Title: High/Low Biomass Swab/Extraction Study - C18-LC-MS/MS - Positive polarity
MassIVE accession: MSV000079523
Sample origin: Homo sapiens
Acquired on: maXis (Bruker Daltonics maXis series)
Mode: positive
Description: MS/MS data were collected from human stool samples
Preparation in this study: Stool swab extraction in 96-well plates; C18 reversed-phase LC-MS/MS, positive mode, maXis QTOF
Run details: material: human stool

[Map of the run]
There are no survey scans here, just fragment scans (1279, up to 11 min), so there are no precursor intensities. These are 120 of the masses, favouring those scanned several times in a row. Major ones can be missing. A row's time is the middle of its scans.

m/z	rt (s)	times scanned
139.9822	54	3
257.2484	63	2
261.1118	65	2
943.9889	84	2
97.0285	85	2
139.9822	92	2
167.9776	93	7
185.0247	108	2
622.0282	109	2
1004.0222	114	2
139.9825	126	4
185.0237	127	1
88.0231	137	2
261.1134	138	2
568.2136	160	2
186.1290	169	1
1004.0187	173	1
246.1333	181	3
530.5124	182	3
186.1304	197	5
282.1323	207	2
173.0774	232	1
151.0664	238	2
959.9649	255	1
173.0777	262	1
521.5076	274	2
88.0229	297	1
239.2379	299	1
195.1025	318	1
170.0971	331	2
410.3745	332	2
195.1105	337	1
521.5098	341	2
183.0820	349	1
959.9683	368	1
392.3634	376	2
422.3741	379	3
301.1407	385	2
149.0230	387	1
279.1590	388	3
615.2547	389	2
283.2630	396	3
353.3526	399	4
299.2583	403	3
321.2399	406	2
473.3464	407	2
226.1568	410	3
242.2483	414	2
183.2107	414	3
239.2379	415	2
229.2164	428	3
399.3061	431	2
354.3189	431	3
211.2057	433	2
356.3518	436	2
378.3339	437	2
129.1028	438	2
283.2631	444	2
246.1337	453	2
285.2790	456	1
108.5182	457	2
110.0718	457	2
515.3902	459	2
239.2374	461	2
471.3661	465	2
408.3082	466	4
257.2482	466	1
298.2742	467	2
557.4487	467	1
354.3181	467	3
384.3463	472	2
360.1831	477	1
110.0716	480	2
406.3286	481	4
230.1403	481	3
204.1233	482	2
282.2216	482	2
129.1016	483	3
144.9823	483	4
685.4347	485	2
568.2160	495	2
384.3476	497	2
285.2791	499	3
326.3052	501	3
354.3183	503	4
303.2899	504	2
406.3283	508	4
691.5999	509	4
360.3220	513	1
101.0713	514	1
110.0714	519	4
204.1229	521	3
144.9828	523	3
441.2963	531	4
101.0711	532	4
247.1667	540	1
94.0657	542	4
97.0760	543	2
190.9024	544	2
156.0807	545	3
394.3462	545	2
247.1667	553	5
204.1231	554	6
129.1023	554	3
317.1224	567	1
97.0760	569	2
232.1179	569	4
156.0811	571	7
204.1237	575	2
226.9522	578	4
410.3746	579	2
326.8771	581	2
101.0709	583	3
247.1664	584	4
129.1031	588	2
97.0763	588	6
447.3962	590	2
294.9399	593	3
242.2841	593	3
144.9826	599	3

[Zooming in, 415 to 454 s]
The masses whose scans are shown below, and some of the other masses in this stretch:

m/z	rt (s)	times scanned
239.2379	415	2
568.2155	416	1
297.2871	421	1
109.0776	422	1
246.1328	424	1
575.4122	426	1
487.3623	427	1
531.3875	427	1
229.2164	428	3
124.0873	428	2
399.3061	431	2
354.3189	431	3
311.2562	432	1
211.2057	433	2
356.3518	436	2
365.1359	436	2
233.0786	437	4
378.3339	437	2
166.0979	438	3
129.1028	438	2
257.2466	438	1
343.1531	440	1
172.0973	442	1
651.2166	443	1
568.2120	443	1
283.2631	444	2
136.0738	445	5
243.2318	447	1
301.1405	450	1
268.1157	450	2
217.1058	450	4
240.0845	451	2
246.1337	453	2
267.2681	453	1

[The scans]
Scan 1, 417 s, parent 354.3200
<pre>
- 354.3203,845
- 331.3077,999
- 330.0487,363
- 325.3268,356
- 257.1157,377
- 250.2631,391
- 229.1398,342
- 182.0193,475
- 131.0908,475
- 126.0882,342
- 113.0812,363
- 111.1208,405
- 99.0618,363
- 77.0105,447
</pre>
Low-mass fragments fit 113.0812 C4H9N4+.

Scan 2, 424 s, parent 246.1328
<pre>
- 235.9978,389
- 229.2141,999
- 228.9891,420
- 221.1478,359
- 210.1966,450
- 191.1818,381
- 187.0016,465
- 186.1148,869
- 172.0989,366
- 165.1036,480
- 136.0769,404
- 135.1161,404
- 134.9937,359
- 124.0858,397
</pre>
Not annotated.

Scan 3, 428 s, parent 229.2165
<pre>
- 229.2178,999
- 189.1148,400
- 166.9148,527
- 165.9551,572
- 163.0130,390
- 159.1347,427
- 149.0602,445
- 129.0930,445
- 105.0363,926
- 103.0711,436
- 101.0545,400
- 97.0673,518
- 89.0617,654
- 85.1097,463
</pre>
Ion formula C14H29O2+; adduct and structure open. A better scan would help confirm this. Much of the strong signal is not assigned to this ion.

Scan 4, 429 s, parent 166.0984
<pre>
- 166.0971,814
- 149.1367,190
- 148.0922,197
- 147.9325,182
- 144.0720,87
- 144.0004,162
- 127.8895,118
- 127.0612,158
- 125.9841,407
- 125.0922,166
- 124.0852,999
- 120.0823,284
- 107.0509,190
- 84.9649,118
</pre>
Ion formula C8H12N3O+; adduct and structure open. A better scan would help confirm this. Much of the strong signal is not assigned to this ion.

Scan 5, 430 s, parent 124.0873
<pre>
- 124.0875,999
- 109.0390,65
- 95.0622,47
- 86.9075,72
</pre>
Tentative composition C6H10N3+. A better scan would help confirm this.

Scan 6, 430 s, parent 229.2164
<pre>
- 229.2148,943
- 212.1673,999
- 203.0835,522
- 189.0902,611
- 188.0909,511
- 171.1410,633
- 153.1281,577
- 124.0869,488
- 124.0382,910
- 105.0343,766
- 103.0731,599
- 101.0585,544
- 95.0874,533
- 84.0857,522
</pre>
Ion formula C14H29O2+; adduct and structure open. A better scan would help confirm this. Much of the strong signal is not assigned to this ion.

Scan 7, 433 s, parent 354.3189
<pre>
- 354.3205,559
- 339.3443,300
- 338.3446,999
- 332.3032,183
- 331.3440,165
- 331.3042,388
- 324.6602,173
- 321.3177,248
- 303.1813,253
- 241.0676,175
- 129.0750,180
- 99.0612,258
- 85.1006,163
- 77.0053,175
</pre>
Low-mass fragments fit 85.1006 C6H13+.

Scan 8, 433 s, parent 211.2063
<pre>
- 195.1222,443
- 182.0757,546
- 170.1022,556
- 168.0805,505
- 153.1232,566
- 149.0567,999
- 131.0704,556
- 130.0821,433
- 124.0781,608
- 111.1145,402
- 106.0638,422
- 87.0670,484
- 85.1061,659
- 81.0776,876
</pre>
Tentative composition C14H27O+. A better scan would help confirm this. Much of the strong signal is not assigned to this ion.

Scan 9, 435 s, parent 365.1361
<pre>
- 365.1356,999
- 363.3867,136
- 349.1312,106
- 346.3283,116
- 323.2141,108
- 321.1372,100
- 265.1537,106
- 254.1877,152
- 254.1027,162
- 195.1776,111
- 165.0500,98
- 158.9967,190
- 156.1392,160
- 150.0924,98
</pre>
Tentative composition C20H22NaO5+. This ion alone may not settle the call.

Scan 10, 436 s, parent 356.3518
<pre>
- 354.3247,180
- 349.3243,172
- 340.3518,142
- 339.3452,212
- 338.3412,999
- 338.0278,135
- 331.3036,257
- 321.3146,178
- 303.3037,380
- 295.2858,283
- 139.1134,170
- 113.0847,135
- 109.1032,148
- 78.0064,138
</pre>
Ion formula C22H46NO2+; adduct and structure open. Much of the strong signal is not assigned to this ion.

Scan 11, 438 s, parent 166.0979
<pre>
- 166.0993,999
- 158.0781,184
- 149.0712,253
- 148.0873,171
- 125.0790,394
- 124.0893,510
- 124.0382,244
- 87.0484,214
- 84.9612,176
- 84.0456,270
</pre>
Tentative composition C8H12N3O+.

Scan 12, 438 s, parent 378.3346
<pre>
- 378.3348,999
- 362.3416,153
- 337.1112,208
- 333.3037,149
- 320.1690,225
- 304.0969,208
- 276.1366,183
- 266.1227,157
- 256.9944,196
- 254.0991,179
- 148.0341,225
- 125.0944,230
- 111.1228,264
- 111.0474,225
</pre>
Tentative composition C22H45NNaO2+. This ion alone may not settle the call. Much of the strong signal is not assigned to this ion.

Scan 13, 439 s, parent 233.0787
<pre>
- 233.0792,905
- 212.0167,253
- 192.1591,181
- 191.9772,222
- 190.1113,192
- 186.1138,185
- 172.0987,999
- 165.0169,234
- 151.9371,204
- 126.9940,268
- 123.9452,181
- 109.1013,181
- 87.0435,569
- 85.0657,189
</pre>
Losses from the precursor: C5H8 to 165.0169. Low-mass fragments fit 109.1013 C8H13+, 87.0435 C4H7O2+.

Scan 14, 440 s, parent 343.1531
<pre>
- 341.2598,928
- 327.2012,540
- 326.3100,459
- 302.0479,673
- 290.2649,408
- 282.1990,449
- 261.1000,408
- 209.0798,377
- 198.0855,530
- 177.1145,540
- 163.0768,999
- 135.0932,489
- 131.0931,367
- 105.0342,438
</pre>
Tentative composition C20H23O5+. A better scan would help confirm this. Much of the strong signal is not assigned to this ion.

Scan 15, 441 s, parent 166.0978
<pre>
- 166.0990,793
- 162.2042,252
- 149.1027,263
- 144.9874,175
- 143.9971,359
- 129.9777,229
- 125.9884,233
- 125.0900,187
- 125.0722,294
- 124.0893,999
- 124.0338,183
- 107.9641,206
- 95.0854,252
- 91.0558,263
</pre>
Ion formula C8H12N3O+; adduct and structure open. A better scan would help confirm this.

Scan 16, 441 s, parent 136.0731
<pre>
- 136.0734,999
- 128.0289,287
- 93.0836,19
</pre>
Tentative composition C6H11NNaO+. A better scan would help confirm this.

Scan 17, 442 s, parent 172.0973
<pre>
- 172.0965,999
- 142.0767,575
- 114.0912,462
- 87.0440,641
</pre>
C8H14NO3+; most likely C8H13NO3 as [M+H]+. No structure assigned. Estimated probability 0.80.

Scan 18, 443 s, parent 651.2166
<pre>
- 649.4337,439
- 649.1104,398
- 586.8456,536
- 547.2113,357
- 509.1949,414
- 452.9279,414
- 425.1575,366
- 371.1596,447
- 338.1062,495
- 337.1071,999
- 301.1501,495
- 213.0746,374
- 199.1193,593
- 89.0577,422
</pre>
Tentative composition C36H36NaO10+. This ion alone may not settle the call.

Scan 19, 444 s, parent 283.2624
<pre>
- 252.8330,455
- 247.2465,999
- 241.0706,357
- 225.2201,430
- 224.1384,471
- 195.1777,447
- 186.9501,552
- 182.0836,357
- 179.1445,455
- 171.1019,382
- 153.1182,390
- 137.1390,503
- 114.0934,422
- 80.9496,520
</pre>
Tentative composition C18H35O2+. A better scan would help confirm this. Much of the strong signal is not assigned to this ion.

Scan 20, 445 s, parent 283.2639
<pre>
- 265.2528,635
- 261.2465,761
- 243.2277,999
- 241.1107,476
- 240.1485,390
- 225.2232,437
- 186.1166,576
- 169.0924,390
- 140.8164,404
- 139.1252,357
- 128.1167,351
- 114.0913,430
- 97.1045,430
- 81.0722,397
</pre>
Tentative composition C18H35O2+. Much of the strong signal is not assigned to this ion.

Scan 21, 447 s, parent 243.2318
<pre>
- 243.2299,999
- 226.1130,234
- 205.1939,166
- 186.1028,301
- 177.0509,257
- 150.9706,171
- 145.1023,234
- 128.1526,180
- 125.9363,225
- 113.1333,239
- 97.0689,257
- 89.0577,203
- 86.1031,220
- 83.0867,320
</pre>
Tentative composition C15H31O2+.

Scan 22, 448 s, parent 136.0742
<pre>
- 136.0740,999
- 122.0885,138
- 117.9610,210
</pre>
Tentative composition C6H11NNaO+. A better scan would help confirm this.

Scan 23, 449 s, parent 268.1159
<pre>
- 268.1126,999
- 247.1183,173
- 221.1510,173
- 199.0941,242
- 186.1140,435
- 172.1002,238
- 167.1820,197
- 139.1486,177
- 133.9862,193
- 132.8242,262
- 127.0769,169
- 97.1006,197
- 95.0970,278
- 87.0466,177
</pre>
Low-mass fragments fit 127.0769 C7H11O2+, 97.1006 C7H13+.

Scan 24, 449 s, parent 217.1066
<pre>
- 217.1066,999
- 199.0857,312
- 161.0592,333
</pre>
Tentative composition C10H17O5+. May be an in-source fragment.

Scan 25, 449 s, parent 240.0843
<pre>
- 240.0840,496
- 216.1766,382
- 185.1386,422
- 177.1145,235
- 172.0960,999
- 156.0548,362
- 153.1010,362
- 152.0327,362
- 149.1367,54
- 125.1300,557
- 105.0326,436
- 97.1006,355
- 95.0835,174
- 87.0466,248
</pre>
Tentative composition C9H15NNaO5+. This ion alone may not settle the call.

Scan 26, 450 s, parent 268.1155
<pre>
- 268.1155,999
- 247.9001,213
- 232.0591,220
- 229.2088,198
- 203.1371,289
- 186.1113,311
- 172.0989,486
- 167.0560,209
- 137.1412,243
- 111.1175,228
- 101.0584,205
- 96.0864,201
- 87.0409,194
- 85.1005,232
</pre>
Low-mass fragments fit 111.1175 C8H15+, 85.1005 C6H13+.

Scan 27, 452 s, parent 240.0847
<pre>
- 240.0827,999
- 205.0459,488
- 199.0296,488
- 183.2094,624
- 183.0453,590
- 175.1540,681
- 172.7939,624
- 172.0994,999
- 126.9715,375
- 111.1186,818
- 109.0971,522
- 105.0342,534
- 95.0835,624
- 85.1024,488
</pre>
Losses from the precursor: H2O + NH3 to 205.0459. Low-mass fragments fit 85.1024 C6H13+.

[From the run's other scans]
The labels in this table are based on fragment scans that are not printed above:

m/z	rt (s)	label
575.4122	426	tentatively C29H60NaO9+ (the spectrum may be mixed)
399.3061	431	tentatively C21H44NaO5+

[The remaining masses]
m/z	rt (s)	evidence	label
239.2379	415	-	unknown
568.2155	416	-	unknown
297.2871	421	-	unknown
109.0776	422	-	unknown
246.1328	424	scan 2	unknown
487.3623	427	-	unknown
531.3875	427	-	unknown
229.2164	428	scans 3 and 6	probably C14H29O2+ (the spectrum may be mixed)
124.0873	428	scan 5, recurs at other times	tentatively C6H10N3+ (perhaps background, or a peak's tail)
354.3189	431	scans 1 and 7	unknown
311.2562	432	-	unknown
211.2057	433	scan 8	tentatively C14H27O+ (the spectrum may be mixed)
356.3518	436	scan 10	probably C22H46NO2+ (the spectrum may be mixed)
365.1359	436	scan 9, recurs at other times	tentatively C20H22NaO5+ (perhaps background, or a peak's tail)
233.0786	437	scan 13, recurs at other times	unknown (perhaps background, or a peak's tail)
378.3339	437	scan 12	tentatively C22H45NNaO2+ (the spectrum may be mixed)
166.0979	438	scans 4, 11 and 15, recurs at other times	probably C8H12N3O+ (the spectrum may be mixed) (perhaps background, or a peak's tail)
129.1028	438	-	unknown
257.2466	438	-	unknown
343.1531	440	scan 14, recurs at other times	tentatively C20H23O5+ (the spectrum may be mixed) (perhaps background, or a peak's tail)
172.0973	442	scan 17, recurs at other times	probably C8H13NO3 [M+H]+ (perhaps background, or a peak's tail)
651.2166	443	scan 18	tentatively C36H36NaO10+
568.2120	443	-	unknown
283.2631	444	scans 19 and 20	tentatively C18H35O2+ (the spectrum may be mixed)
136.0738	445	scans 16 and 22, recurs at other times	tentatively C6H11NNaO+ (perhaps background, or a peak's tail)
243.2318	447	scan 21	tentatively C15H31O2+
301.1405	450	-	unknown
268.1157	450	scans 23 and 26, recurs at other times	unknown (perhaps background, or a peak's tail)
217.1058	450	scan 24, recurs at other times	tentatively C10H17O5+ (perhaps background, or a peak's tail)
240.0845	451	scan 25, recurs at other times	tentatively C9H15NNaO5+ (perhaps background, or a peak's tail)
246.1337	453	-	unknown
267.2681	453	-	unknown